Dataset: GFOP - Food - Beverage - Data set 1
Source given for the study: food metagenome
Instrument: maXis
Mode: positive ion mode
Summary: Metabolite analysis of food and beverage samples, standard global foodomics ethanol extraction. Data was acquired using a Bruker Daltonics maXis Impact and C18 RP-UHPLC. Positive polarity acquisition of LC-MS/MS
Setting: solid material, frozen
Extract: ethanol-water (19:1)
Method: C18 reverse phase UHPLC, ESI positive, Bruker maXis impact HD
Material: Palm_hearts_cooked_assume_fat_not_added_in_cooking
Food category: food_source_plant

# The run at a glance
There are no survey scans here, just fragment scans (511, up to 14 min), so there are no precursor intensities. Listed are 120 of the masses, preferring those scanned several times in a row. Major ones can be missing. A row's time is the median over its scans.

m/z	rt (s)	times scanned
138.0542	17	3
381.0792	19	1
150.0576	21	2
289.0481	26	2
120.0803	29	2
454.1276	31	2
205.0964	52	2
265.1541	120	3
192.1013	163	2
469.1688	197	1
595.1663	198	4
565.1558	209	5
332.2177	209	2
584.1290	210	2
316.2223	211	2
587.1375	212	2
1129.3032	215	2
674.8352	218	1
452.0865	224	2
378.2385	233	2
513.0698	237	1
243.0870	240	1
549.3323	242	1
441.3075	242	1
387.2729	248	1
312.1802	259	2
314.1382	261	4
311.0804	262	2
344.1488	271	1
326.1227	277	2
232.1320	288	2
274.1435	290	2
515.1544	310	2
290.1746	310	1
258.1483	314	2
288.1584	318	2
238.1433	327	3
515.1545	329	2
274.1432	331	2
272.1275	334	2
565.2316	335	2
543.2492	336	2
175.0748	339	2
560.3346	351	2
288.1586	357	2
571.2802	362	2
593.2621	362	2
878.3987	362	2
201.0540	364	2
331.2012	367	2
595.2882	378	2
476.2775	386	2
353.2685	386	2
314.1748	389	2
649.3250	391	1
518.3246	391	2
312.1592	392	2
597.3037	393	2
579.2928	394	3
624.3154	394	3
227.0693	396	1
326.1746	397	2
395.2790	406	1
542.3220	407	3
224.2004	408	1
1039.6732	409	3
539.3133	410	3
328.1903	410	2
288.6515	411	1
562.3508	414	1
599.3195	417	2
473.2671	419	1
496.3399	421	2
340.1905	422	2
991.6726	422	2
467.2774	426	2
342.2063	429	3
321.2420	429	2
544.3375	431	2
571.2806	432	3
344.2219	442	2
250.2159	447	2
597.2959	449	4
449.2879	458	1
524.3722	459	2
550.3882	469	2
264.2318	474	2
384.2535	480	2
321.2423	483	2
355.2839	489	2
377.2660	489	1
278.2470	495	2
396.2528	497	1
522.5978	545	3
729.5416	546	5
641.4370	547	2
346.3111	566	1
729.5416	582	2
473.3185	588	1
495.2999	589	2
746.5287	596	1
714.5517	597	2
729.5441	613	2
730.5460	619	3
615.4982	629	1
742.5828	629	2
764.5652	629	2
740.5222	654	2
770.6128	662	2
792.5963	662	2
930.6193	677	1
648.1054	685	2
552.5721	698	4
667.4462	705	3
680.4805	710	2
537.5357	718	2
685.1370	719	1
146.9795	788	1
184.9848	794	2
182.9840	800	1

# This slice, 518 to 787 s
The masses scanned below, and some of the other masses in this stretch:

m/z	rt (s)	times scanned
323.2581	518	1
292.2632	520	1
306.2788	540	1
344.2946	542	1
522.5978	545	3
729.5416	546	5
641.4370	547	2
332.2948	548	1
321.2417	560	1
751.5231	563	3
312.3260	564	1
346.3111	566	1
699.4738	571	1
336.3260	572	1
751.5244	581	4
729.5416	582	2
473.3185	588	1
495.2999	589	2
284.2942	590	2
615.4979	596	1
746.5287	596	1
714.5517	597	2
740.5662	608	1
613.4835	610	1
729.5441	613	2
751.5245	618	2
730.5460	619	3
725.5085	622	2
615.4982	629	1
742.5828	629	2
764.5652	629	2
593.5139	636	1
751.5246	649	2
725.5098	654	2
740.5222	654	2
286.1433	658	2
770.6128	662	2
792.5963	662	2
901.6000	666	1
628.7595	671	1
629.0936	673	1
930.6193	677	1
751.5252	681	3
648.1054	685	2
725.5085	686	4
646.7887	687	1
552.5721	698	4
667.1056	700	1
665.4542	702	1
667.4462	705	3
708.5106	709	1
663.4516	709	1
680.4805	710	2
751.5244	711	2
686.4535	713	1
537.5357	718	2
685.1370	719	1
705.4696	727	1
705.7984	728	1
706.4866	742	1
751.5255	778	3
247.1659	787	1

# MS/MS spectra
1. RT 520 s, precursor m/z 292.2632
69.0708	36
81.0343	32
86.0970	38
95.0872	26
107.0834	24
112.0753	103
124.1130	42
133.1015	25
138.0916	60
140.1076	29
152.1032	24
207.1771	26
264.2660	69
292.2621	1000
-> Likely the lipid FA 14:2 amide of piperidine (C19H33NO, [M+H]+).
Assigned peaks:
- 292.2621: C19H34NO+ (precursor)
- 264.2660: C18H34N+
- 140.1076: C8H14NO+
- 138.0916: C8H12NO+
- 133.1015: C10H13+
- 112.0753: C6H10NO+
- 86.0970: C5H12N+
- 81.0343: C5H5O+
- 69.0708: C5H9+

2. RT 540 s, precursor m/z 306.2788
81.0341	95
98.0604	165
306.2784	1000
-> A weak lead: FA 16:2 amide of pyrrolidine, C20H35NO, [M+H]+. A better scan would help confirm this.
Assigned peaks:
- 306.2784: C20H36NO+ (precursor)
- 98.0604: C5H8NO+
- 81.0341: C5H5O+

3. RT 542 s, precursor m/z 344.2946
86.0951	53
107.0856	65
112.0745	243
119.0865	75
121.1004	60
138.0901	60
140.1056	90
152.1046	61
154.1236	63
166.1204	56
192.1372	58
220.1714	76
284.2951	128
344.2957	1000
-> Likely the lipid FA 18:4 amide of piperidine (C23H37NO, [M+H]+).
Assigned peaks:
- 344.2957: C23H38NO+ (precursor)
- 192.1372: C12H18NO+
- 140.1056: C8H14NO+
- 138.0901: C8H12NO+
- 121.1004: C9H13+
- 112.0745: C6H10NO+
- 107.0856: C8H11+
- 86.0951: C5H12N+

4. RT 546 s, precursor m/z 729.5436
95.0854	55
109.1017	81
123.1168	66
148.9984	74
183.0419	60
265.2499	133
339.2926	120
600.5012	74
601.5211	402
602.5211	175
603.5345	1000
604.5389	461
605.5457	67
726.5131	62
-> Tentatively CCCCCC=CCC=CCCCCCCCC(=O)OC(COC(=O)CCCCCCCCCCCCCCCCC)COP(=O)(O)OCC or a related isomer (C41H77O8P, [M+H]+).
Assigned peaks:
- 605.5457: C39H73O4+
- 603.5345: C39H71O4+
- 602.5211: C39H70O4+•
- 601.5211: C39H69O4+
- 265.2499: C18H33O+
- 148.9984: C4H6O4P+
- 123.1168: C9H15+
- 109.1017: C8H13+
- 95.0854: C7H11+

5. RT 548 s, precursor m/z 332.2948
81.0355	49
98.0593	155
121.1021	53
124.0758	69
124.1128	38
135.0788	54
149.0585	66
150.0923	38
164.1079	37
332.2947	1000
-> Ion formula probably C22H38NO+. A better scan would help confirm this.
Assigned peaks:
- 332.2947: C22H38NO+ (precursor)
- 135.0788: C9H11O+
- 124.1128: C8H14N+
- 124.0758: C7H10NO+
- 98.0593: C5H8NO+

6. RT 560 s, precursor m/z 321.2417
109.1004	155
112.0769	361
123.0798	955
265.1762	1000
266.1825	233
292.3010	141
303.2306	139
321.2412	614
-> Composition C20H33O3+; not identified further.

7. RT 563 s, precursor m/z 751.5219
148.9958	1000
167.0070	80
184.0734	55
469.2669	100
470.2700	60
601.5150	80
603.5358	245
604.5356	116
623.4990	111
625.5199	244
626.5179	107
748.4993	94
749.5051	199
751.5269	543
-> Ion C41H77NaO8P+, likely [M+Na]+ of C41H77O8P; structure open. Class: Glycerophospholipids.
Assigned peaks:
- 751.5269: C41H77NaO8P+ (precursor)
- 603.5358: C39H71O4+
- 167.0070: C2H9NaO5P+
- 148.9958: C2H7NaO4P+

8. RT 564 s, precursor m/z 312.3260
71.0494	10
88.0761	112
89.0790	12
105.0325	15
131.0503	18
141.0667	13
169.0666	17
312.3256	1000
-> Ion formula probably C20H42NO+.
Candidates for C20H41NO [M+H]+, with the chance of each:
- 0.11 4-hexadecylmorpholine, CCCCCCCCCCCCCCCCN1CCOCC1
- 0.89 other
Assigned peaks:
- 312.3256: C20H42NO+ (precursor)
- 88.0761: C4H10NO+
- 71.0494: C4H7O+

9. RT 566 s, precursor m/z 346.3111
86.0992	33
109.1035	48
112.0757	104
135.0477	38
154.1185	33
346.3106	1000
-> Ion formula probably C23H40NO+.

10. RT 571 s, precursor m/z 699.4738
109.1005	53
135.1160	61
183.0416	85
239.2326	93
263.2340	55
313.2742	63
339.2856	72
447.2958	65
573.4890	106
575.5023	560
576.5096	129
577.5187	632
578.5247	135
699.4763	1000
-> Low-mass fragments fit 135.1160 C10H15+, 109.1005 C8H13+.

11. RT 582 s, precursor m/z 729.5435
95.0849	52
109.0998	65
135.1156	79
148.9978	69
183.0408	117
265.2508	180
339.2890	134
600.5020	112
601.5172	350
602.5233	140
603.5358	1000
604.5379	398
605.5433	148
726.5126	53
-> Tentatively CCCCCC=CCC=CCCCCCCCC(=O)OC(COC(=O)CCCCCCCCCCCCCCCCC)COP(=O)(O)OCC or a related isomer (C41H77O8P, [M+H]+).
Assigned peaks:
- 603.5358: C39H71O4+
- 601.5172: C39H69O4+
- 339.2890: C21H39O3+
- 265.2508: C18H33O+
- 183.0408: C5H12O5P+
- 135.1156: C10H15+
- 109.0998: C8H13+
- 95.0849: C7H11+

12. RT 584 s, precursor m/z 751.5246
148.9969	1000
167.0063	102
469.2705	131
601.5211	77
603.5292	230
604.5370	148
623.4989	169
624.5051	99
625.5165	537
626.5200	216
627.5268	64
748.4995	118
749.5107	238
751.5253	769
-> Ion C41H77NaO8P+, likely [M+Na]+ of C41H77O8P; structure open. Class: Glycerophospholipids.
Assigned peaks:
- 751.5253: C41H77NaO8P+ (precursor)
- 627.5268: C39H72NaO4+
- 601.5211: C39H69O4+
- 167.0063: C2H9NaO5P+
- 148.9969: C2H7NaO4P+

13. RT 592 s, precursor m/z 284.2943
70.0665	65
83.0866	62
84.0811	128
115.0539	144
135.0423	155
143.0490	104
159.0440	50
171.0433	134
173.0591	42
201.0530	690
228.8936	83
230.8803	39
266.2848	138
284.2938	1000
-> Ion C18H38NO+, likely [M+H]+ of C18H37NO; structure open.

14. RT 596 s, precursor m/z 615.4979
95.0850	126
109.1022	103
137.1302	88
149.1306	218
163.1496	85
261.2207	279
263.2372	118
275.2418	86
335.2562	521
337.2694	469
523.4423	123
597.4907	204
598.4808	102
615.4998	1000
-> Composition C39H67O5+; not identified further. A better scan would help confirm this.

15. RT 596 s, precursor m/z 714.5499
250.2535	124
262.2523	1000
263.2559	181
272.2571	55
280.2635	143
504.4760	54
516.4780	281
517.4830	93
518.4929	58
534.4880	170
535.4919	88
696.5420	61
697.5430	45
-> A weak lead: HexCer 34:2;O3, C40H75NO9, [M+H]+.
Assigned peaks:
- 696.5420: C40H74NO8+
- 534.4880: C34H64NO3+
- 518.4929: C34H64NO2+
- 516.4780: C34H62NO2+
- 504.4760: C33H62NO2+
- 280.2635: C18H34NO+
- 272.2571: C16H34NO2+
- 262.2523: C18H32N+
- 250.2535: C17H32N+

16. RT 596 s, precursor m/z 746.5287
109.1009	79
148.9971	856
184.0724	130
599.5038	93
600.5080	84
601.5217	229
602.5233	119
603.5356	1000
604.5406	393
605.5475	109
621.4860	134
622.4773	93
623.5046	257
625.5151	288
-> Ion formula probably C40H77NO9P+.
Assigned peaks:
- 625.5151: C34H74O7P+
- 622.4773: C33H69NO7P+
- 605.5475: C39H73O4+
- 603.5356: C39H71O4+
- 602.5233: C35H73NO4P+
- 600.5080: C35H71NO4P+
- 599.5038: C39H67O4+
- 184.0724: C5H15NO4P+
- 109.1009: C8H13+

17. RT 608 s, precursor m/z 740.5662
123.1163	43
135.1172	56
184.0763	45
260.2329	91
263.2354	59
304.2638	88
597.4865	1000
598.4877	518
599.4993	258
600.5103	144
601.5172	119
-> Likely the lipid HexCer 34:0;O3 (C40H79NO9, [M+Na]+). Another ion of the same compound would help confirm this.
Assigned peaks:
- 304.2638: C20H34NO+
- 260.2329: C16H31NNa+
- 184.0763: C12H10NO+
- 135.1172: C10H15+
- 123.1163: C9H15+

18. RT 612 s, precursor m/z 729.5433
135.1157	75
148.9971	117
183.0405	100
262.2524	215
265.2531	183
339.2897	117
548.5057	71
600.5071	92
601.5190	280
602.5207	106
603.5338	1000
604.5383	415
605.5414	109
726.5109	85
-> Tentatively CCCCCC=CCC=CCCCCCCCC(=O)OC(COC(=O)CCCCCCCCCCCCCCCCC)COP(=O)(O)OCC or a related isomer (C41H77O8P, [M+H]+).
Assigned peaks:
- 603.5338: C39H71O4+
- 601.5190: C39H69O4+
- 339.2897: C21H39O3+
- 265.2531: C18H33O+
- 183.0405: C5H12O5P+
- 135.1157: C10H15+

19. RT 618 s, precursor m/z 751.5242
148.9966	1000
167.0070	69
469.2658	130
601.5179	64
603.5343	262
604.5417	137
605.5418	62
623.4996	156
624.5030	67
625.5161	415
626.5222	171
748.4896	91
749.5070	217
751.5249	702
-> Ion C41H77NaO8P+, likely [M+Na]+ of C41H77O8P; structure open. Class: Glycerophospholipids.
Assigned peaks:
- 751.5249: C41H77NaO8P+ (precursor)
- 167.0070: C2H9NaO5P+
- 148.9966: C2H7NaO4P+

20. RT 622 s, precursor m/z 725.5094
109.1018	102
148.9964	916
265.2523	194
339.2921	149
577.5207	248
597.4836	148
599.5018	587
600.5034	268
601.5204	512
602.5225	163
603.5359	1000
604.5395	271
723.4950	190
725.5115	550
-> Ion C41H74O8P+, likely [M+H]+ of C41H73O8P; structure open. A better scan would help confirm this.
Assigned peaks:
- 725.5115: C41H74O8P+ (precursor)
- 603.5359: C39H71O4+
- 601.5204: C39H69O4+
- 599.5018: C39H67O4+
- 577.5207: C37H69O4+
- 265.2523: C18H33O+
- 109.1018: C8H13+

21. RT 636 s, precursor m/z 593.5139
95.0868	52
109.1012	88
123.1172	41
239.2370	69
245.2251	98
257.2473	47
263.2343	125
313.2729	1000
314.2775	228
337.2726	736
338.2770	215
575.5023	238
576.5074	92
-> Ion formula probably C37H69O5+.
Assigned peaks:
- 575.5023: C37H67O4+
- 337.2726: C21H37O3+
- 313.2729: C19H37O3+
- 263.2343: C18H31O+
- 257.2473: C16H33O2+
- 245.2251: C18H29+
- 239.2370: C16H31O+
- 123.1172: C9H15+
- 109.1012: C8H13+

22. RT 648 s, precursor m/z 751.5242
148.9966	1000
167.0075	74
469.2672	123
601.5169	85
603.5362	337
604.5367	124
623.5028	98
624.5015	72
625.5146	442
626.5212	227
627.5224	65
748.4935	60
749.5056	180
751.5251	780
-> Ion C41H77NaO8P+, likely [M+Na]+ of C41H77O8P; structure open. Class: Glycerophospholipids.
Assigned peaks:
- 751.5251: C41H77NaO8P+ (precursor)
- 626.5212: C39H71NaO4+•
- 603.5362: C39H71O4+
- 167.0075: C2H9NaO5P+
- 148.9966: C2H7NaO4P+

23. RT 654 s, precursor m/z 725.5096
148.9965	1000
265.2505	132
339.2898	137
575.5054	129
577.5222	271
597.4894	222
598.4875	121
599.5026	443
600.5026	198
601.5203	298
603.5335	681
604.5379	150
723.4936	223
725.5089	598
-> Composition C41H74O8P+; not identified further. A better scan would help confirm this.
Assigned peaks:
- 725.5089: C41H74O8P+ (precursor)
- 603.5335: C39H71O4+
- 601.5203: C39H69O4+
- 599.5026: C39H67O4+
- 597.4894: C39H65O4+
- 575.5054: C37H67O4+
- 339.2898: C21H39O3+
- 265.2505: C18H33O+

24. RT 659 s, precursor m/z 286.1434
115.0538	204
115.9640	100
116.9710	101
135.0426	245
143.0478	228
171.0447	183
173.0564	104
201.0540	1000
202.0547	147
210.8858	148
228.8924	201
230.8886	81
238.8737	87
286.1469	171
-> Composition C17H20NO3+; not identified further. Class: Benzodioxoles. A better scan would help confirm this.
Assigned peaks:
- 201.0540: C12H9O3+
- 171.0447: C11H7O2+
- 143.0478: C10H7O+
- 135.0426: C8H7O2+
- 115.0538: C9H7+

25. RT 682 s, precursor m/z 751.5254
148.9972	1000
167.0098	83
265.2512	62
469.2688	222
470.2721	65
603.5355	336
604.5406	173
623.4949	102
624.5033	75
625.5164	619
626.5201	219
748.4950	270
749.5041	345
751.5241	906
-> Ion C41H77NaO8P+, likely [M+Na]+ of C41H77O8P; structure open. Class: Glycerophospholipids.
Assigned peaks:
- 751.5241: C41H77NaO8P+ (precursor)
- 603.5355: C39H71O4+
- 148.9972: C2H7NaO4P+

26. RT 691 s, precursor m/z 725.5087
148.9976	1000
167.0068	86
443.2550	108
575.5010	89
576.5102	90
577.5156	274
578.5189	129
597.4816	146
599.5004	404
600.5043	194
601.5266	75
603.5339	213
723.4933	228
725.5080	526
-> Ion C39H75NaO8P+, likely [M+Na]+ of C39H75O8P; structure open. Class: Glycerophospholipids.
Assigned peaks:
- 725.5080: C39H75NaO8P+ (precursor)
- 603.5339: C37H72NaO4+
- 601.5266: C36H74O4P+
- 599.5004: C37H68NaO4+
- 167.0068: C2H9NaO5P+
- 148.9976: C2H7NaO4P+

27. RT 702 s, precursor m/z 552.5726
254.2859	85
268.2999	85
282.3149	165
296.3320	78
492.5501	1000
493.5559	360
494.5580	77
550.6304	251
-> Ion formula probably C36H74NO2+.
Assigned peaks:
- 492.5501: C34H70N+
- 296.3320: C20H42N+
- 282.3149: C19H40N+
- 268.2999: C18H38N+

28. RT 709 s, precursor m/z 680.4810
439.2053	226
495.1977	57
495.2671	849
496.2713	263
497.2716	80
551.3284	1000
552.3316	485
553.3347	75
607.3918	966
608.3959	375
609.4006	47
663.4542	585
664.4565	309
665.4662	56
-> Likely Tris(2,4-di-tert-butylphenyl)phosphate, CC(C)(C)c1ccc(OP(=O)(Oc2ccc(C(C)(C)C)cc2C(C)(C)C)Oc2ccc(C(C)(C)C)cc2C(C)(C)C)c(C(C)(C)C)c1 (C42H63O4P, [M+NH4]+). Class: Organic phosphoric acids and derivatives.
Candidates for C42H63O4P [M+NH4]+, with the chance of each:
- 0.80 Tris(2,4-di-tert-butylphenyl)phosphate, CC(C)(C)c1ccc(OP(=O)(Oc2ccc(C(C)(C)C)cc2C(C)(C)C)Oc2ccc(C(C)(C)C)cc2C(C)(C)C)c(C(C)(C)C)c1
- 0.20 other
Assigned peaks:
- 664.4565: C42H65O4P+•
- 663.4542: C42H64O4P+
- 607.3918: C38H56O4P+
- 551.3284: C34H48O4P+
- 495.2671: C30H40O4P+

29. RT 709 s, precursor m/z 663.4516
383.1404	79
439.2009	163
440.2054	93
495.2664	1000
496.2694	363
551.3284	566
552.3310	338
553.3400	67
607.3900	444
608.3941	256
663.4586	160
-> Elutes with scan 28, and the two masses fit one molecule, C42H63O4P, as [M+NH4]+ there and [M+H]+ here. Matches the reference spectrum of Tris(2,4-di-tert-butylphenyl)phosphate. Formula C42H63O4P, ion [M+H]+, structure CC(C)(C)c1ccc(OP(=O)(Oc2ccc(C(C)(C)C)cc2C(C)(C)C)Oc2ccc(C(C)(C)C)cc2C(C)(C)C)c(C(C)(C)C)c1. No standard was run, so an isomer is possible. Class: Organic phosphoric acids and derivatives.
Assigned peaks:
- 663.4586: C42H64O4P+ (precursor)
- 608.3941: C38H57O4P+•
- 607.3900: C38H56O4P+
- 553.3400: C34H50O4P+
- 552.3310: C34H49O4P+•
- 551.3284: C34H48O4P+
- 495.2664: C30H40O4P+
- 439.2009: C26H32O4P+
- 383.1404: C22H24O4P+

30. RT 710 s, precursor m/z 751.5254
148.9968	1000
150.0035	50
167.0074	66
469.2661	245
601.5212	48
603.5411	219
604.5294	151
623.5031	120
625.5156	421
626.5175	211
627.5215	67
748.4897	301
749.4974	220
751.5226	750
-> Ion C41H77NaO8P+, likely [M+Na]+ of C41H77O8P; structure open. Class: Glycerophospholipids.
Assigned peaks:
- 751.5226: C41H77NaO8P+ (precursor)
- 601.5212: C39H69O4+
- 167.0074: C2H9NaO5P+
- 148.9968: C2H7NaO4P+

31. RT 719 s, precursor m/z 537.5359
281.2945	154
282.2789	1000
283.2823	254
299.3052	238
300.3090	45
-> Tentatively N-[2-(hexadecanoylamino)ethyl]hexadecanamide, CCCCCCCCCCCCCCCC(=O)NCCNC(=O)CCCCCCCCCCCCCCC or a related isomer (C34H68N2O2, [M+H]+). Class: Fatty Acyls.
Assigned peaks:
- 299.3052: C18H39N2O+
- 282.2789: C18H36NO+
- 281.2945: C18H37N2+

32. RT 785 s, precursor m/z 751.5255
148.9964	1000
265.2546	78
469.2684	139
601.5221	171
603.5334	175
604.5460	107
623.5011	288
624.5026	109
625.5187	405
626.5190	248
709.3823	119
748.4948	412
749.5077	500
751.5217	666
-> Ion C41H77NaO8P+, likely [M+Na]+ of C41H77O8P; structure open. Class: Glycerophospholipids.
Assigned peaks:
- 751.5217: C41H77NaO8P+ (precursor)
- 626.5190: C39H71NaO4+•
- 148.9964: C2H7NaO4P+

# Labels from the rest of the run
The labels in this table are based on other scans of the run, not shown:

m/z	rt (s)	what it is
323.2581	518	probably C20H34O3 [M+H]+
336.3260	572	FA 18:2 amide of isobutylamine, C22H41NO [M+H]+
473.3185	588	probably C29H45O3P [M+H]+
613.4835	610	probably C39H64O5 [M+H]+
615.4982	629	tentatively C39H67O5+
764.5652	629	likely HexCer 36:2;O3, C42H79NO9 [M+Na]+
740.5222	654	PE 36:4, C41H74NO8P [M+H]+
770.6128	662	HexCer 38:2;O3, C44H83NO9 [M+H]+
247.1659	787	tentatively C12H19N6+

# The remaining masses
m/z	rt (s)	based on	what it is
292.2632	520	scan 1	likely FA 14:2 amide of piperidine, C19H33NO [M+H]+
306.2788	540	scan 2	tentatively FA 16:2 amide of pyrrolidine, C20H35NO [M+H]+
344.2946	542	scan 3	likely FA 18:4 amide of piperidine, C23H37NO [M+H]+
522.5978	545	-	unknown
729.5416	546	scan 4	tentatively CCCCCC=CCC=CCCCCCCCC(=O)OC(COC(=O)CCCCCCCCCCCCCCCCC)COP(=O)(O)OCC or an isomer, C41H77O8P [M+H]+
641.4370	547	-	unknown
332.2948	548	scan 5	tentatively C22H38NO+
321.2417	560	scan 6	probably C20H33O3+
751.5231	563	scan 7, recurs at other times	probably C41H77O8P [M+Na]+ (perhaps background, or a peak's tail)
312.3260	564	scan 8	tentatively C20H42NO+
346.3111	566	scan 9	tentatively C23H40NO+
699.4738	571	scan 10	unknown
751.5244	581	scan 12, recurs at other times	probably C41H77O8P [M+Na]+ (perhaps background, or a peak's tail)
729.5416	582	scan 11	tentatively CCCCCC=CCC=CCCCCCCCC(=O)OC(COC(=O)CCCCCCCCCCCCCCCCC)COP(=O)(O)OCC or an isomer, C41H77O8P [M+H]+
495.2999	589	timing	probably [M+Na]+ of the molecule that gives 473.3185 (C29H45O3P)
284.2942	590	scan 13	probably C18H37NO [M+H]+
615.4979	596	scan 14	probably C39H67O5+
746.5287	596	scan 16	tentatively C40H77NO9P+
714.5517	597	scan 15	tentatively HexCer 34:2;O3, C40H75NO9 [M+H]+
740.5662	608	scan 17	likely HexCer 34:0;O3, C40H79NO9 [M+Na]+
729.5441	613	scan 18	tentatively CCCCCC=CCC=CCCCCCCCC(=O)OC(COC(=O)CCCCCCCCCCCCCCCCC)COP(=O)(O)OCC or an isomer, C41H77O8P [M+H]+
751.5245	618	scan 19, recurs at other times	probably C41H77O8P [M+Na]+ (perhaps background, or a peak's tail)
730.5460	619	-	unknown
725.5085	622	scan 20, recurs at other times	probably C41H73O8P [M+H]+ (perhaps background, or a peak's tail)
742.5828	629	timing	probably [M+H]+ of the molecule that gives 764.5652 (likely HexCer 36:2;O3)
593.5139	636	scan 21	tentatively C37H69O5+
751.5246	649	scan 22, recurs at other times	probably C41H77O8P [M+Na]+ (perhaps background, or a peak's tail)
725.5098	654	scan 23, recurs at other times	probably C41H74O8P+ (perhaps background, or a peak's tail)
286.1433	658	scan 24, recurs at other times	probably C17H20NO3+ (perhaps background, or a peak's tail)
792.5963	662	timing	probably [M+Na]+ of the molecule that gives 770.6128 (HexCer 38:2;O3)
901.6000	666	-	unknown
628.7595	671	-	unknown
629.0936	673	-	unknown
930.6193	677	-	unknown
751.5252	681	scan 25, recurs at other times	probably C41H77O8P [M+Na]+ (perhaps background, or a peak's tail)
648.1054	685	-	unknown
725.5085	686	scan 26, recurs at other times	probably C39H75O8P [M+Na]+ (perhaps background, or a peak's tail)
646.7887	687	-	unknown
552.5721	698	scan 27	tentatively C36H74NO2+
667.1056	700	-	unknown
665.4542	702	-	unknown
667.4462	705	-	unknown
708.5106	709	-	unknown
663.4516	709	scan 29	putatively Tris(2,4-di-tert-butylphenyl)phosphate, C42H63O4P [M+H]+, usually a lab contaminant
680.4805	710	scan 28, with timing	probably [M+NH4]+ of the molecule that gives 663.4516 (putatively Tris(2,4-di-tert-butylphenyl)phosphate), usually a lab contaminant
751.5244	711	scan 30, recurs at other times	probably C41H77O8P [M+Na]+ (perhaps background, or a peak's tail)
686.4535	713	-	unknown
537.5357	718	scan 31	tentatively N-[2-(hexadecanoylamino)ethyl]hexadecanamide or an isomer, C34H68N2O2 [M+H]+, usually a lab contaminant
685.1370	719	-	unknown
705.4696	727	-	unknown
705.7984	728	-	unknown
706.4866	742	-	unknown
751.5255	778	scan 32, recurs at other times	probably C41H77O8P [M+Na]+ (perhaps background, or a peak's tail)

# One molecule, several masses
- At 588 s, 2 masses probably come from one molecule, C29H45O3P: 473.3185 [M+H]+ and 495.2999 [M+Na]+.
- At 629 s, 2 masses probably come from one molecule, likely HexCer 36:2;O3 (C42H79NO9): 764.5652 [M+Na]+ and 742.5828 [M+H]+.
- At 662 s, 2 masses probably come from one molecule, HexCer 38:2;O3 (C44H83NO9): 770.6128 [M+H]+ and 792.5963 [M+Na]+.
- At 709 s, 2 masses probably come from one molecule, putatively Tris(2,4-di-tert-butylphenyl)phosphate (C42H63O4P), usually a lab contaminant: 663.4516 [M+H]+ and 680.4805 [M+NH4]+.